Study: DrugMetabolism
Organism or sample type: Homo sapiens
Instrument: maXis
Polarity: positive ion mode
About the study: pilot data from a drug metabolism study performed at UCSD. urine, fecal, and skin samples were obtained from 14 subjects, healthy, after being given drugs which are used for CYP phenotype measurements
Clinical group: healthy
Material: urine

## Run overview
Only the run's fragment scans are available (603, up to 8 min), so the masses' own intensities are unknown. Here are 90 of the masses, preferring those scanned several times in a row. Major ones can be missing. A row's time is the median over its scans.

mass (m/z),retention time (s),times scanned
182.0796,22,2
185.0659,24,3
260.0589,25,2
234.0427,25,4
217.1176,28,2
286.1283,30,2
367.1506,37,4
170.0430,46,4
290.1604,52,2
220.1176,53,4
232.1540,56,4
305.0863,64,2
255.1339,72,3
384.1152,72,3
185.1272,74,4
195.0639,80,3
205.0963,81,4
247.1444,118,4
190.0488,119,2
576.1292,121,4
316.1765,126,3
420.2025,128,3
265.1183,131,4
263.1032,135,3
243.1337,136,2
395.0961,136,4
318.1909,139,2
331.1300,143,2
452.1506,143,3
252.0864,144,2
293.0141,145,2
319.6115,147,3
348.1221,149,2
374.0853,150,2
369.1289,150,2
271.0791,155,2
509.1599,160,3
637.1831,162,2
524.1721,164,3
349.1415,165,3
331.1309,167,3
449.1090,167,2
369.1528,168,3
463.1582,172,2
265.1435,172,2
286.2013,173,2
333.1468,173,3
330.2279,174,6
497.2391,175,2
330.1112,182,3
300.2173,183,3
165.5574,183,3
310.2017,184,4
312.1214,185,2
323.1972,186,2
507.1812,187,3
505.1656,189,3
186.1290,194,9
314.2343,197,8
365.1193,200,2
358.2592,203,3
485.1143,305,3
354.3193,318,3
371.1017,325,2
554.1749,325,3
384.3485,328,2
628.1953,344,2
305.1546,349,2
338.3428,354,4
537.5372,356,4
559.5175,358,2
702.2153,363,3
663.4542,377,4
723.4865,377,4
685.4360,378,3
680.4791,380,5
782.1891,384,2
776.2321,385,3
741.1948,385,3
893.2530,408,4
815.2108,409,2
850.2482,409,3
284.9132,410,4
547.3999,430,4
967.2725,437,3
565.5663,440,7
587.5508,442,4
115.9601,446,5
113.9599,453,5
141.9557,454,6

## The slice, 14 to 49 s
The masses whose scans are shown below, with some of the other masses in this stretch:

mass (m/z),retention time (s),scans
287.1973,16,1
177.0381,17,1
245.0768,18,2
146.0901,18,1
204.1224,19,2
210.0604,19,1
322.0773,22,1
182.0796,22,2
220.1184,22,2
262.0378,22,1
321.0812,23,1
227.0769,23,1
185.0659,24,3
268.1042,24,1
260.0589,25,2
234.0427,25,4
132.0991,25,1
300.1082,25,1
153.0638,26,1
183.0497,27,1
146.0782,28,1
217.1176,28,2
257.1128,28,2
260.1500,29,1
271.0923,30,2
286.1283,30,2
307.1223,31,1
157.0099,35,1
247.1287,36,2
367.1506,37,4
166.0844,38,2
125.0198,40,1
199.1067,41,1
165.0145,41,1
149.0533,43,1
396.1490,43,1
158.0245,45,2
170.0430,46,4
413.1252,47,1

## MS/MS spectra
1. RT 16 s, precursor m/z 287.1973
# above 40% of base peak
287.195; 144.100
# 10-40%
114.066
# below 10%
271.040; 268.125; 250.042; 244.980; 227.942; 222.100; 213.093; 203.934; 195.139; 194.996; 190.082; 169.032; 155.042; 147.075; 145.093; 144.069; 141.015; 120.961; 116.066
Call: The ion at 144.100 would be the monomer if this is a proton-bound dimer. Ranked ion formulas (unconfirmed): C14H27N2O4+ 0.09.

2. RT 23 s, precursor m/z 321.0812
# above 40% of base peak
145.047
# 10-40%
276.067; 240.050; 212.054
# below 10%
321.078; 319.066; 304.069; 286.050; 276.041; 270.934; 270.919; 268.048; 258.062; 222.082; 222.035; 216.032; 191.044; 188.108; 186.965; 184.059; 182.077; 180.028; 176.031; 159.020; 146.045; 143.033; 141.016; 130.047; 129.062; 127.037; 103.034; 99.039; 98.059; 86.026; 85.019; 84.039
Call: Tentative composition C12H17O10+. A better scan would help confirm this. Some main peaks are unassigned, so the spectrum may be mixed.

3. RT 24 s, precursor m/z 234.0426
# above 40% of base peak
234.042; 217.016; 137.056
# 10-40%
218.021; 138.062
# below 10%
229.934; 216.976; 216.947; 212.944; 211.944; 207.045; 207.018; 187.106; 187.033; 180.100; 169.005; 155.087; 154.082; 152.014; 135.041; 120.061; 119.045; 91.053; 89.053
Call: Composition C8H12NO5S+; not identified further. (p = 0.96). Likely class: Organic sulfuric acids and derivatives. A better scan would help confirm this.
Annotated peaks:
- m/z 217.016 C8H9O5S+
- m/z 234.042 C8H12NO5S+ precursor

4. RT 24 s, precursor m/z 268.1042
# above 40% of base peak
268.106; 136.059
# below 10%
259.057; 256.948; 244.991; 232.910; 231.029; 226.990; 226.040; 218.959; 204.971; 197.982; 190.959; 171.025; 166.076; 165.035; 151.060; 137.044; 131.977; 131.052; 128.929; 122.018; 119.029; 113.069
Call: Tentatively Adenosine, Nc1ncnc2c1ncn2C1OC(CO)C(O)C1O or a related isomer (C10H13N5O4, [M+H]+). A better scan would help confirm this. (p = 0.65).
Annotated peaks:
- m/z 137.044 C5H5N4O+
- m/z 151.060 C6H7N4O+
- m/z 268.106 C10H14N5O4+ precursor
Ranked candidates for C10H13N5O4 [M+H]+:
- Adenosine, Nc1ncnc2c1ncn2C1OC(CO)C(O)C1O 47%
- 5-[(6-aminopurin-9-yl)methyl]oxolane-2,3,4-triol, Nc1ncnc2c1ncn2CC1OC(O)C(O)C1O 3%
- not listed 50%

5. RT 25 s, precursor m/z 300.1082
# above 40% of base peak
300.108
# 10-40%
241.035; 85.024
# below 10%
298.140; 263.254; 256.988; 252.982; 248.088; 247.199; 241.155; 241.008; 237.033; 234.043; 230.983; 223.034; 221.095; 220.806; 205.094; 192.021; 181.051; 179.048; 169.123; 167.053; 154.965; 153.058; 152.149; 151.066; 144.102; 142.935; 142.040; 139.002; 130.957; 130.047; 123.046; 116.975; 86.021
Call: Tentative composition C13H18NO7+. A better scan would help confirm this.

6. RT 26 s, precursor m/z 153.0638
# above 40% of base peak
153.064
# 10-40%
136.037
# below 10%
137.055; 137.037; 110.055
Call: Tentative composition C5H10N2NaO2+. A better scan would help confirm this. (p = 0.79).
Annotated peaks:
- m/z 136.037 C5H7NNaO2+
- m/z 153.064 C5H10N2NaO2+ precursor

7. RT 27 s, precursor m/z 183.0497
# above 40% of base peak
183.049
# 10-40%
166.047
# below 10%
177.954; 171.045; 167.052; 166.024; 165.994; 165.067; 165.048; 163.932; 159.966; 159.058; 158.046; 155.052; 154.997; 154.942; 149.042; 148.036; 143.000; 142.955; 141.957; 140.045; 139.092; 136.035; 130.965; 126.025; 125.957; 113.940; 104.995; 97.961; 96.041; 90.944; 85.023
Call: Tentative composition C6H7N4O3+. (p = 0.64).
Annotated peaks:
- m/z 140.045 C5H6N3O2+
- m/z 166.024 C6H4N3O3+
- m/z 183.049 C6H7N4O3+ precursor
Ranked candidates for C6H6N4O3 [M+H]+:
- Cn1c(=O)[nH]c(=O)c2c1ncn2O (in silico) 9%
- 3-hydroxy-9-methylpurine-2,6-dione, Cn1cnc2c(=O)[nH]c(=O)n(O)c21 9%
- 3-hydroxy-7-methylpurine-2,6-dione, Cn1cnc2c1c(=O)[nH]c(=O)n2O 5%
- not listed 77%

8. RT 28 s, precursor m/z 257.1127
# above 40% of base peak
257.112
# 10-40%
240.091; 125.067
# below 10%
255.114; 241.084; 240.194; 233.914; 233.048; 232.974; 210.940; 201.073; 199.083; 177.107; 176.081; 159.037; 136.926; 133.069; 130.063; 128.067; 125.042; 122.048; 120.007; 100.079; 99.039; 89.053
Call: Tentative composition C11H17N2O5+. A better scan would help confirm this.

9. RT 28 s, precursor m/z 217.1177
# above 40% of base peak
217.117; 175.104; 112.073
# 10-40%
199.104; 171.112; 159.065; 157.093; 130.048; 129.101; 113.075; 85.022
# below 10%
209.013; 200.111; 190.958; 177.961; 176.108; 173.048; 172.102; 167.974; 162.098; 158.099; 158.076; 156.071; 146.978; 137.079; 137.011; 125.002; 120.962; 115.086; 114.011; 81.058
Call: [M+H]+ of C9H16N2O4, probably 2,5-Bis(acetylamino)pentanoic acid, CC(=O)NCCCC(NC(C)=O)C(=O)O.

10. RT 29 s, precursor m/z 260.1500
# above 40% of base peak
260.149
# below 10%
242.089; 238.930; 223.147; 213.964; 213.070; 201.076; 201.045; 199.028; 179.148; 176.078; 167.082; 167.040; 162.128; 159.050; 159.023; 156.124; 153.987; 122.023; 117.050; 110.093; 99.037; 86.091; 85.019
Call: Tentative composition C12H22NO5+. A better scan would help confirm this.

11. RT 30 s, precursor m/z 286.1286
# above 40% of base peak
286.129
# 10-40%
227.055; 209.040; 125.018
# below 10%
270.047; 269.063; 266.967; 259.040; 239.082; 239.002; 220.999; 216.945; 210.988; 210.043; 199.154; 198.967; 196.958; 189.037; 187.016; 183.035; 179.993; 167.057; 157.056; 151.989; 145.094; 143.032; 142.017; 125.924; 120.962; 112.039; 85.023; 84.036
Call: Composition C13H20NO6+; not identified further. A better scan would help confirm this.

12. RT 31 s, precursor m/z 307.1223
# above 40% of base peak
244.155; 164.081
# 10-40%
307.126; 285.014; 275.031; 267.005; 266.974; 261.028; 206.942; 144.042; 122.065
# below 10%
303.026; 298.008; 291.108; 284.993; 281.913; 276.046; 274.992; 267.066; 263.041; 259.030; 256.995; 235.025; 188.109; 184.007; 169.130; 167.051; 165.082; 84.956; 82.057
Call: Composition C14H19N4O2S+; not identified further. A better scan would help confirm this.

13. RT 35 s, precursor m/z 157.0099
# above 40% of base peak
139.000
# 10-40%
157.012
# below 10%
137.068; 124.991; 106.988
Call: Tentatively Malic acid, O=C(O)CC(O)C(=O)O (C4H6O5, [M+Na]+). (p = 0.66).
Annotated peaks:
- m/z 139.000 C4H4NaO4+
- m/z 157.012 C4H6NaO5+ precursor
Ranked candidates for C4H6O5 [M+Na]+:
- Malic acid, O=C(O)CC(O)C(=O)O 66%
- not listed 34%

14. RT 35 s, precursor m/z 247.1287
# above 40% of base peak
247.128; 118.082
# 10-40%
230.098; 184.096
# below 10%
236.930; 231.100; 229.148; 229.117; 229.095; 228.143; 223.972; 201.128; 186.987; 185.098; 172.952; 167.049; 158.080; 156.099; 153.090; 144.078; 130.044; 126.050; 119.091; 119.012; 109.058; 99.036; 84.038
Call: Composition C10H19N2O5+; not identified further.

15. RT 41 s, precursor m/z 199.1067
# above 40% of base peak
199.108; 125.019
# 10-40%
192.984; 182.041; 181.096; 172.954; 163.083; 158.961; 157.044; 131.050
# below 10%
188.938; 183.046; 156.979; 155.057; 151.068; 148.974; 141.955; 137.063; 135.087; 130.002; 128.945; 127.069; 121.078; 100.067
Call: Composition C9H15N2O3+; not identified further. A better scan would help confirm this.

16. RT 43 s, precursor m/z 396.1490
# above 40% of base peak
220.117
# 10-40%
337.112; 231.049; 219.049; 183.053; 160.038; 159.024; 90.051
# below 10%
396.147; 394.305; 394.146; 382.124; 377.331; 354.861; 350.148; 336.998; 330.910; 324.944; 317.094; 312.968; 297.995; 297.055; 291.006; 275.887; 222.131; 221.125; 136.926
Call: Likely formula C15H25NO11 ([M+H]+, ion C15H26NO11+). A better scan would help confirm this. (p = 0.89).
Annotated peaks:
- m/z 160.038 C9H6NO2+
- m/z 219.049 C8H11O7+
- m/z 220.117 C9H18NO5+
- m/z 222.131 C9H20NO5+
- m/z 231.049 C9H11O7+
- m/z 337.112 C13H21O10+
- m/z 396.147 C15H26NO11+ precursor

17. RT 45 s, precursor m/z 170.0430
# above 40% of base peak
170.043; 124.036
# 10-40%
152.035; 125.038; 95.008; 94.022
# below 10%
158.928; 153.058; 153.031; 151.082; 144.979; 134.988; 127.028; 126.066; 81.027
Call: Tentative composition C7H8NO4+. A better scan would help confirm this.

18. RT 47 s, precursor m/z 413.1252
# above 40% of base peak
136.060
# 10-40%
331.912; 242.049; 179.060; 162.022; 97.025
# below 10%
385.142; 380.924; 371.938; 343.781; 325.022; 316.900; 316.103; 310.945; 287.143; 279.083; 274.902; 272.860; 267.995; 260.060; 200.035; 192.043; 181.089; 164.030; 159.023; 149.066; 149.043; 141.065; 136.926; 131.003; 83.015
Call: Tentative composition C15H21N6O6S+. (p = 0.56).
Annotated peaks:
- m/z 141.065 C6H9N2O2+
- m/z 149.043 C5H9O5+
- m/z 162.022 C5H8NO3S+
- m/z 164.030 C3H6N3O5+
- m/z 181.089 C7H17O3S+
- m/z 325.022 C11H9N4O6S+

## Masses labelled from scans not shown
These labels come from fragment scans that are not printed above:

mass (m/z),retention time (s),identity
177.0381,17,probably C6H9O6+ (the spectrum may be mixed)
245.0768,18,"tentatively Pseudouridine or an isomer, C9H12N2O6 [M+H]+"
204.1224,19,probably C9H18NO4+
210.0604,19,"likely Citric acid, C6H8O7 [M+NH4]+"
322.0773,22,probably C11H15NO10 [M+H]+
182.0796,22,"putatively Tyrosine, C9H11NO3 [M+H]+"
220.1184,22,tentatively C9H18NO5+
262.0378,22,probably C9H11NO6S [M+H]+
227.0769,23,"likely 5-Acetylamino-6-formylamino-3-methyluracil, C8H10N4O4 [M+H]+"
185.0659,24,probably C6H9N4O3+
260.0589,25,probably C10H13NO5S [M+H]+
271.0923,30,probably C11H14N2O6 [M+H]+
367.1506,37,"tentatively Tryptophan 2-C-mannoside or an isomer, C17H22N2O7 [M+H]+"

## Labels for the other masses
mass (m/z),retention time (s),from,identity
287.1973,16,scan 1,unknown
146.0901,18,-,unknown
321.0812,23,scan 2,tentatively C12H17O10+ (the spectrum may be mixed)
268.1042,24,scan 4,"tentatively Adenosine or an isomer, C10H13N5O4 [M+H]+"
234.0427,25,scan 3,probably C8H12NO5S+
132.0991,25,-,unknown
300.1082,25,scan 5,tentatively C13H18NO7+
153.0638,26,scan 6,tentatively C5H10N2NaO2+
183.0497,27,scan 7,tentatively C6H7N4O3+
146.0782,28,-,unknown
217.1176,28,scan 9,"likely 2,5-Bis(acetylamino)pentanoic acid, C9H16N2O4 [M+H]+"
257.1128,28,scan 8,tentatively C11H17N2O5+
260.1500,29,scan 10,tentatively C12H22NO5+
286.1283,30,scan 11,probably C13H20NO6+
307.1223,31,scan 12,probably C14H19N4O2S+
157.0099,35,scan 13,"tentatively Malic acid, C4H6O5 [M+Na]+"
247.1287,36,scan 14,probably C10H19N2O5+
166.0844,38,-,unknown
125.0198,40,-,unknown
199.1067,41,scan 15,probably C9H15N2O3+
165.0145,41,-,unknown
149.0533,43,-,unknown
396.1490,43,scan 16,probably C15H25NO11 [M+H]+
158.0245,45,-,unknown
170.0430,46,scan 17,tentatively C7H8NO4+
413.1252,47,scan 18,tentatively C15H21N6O6S+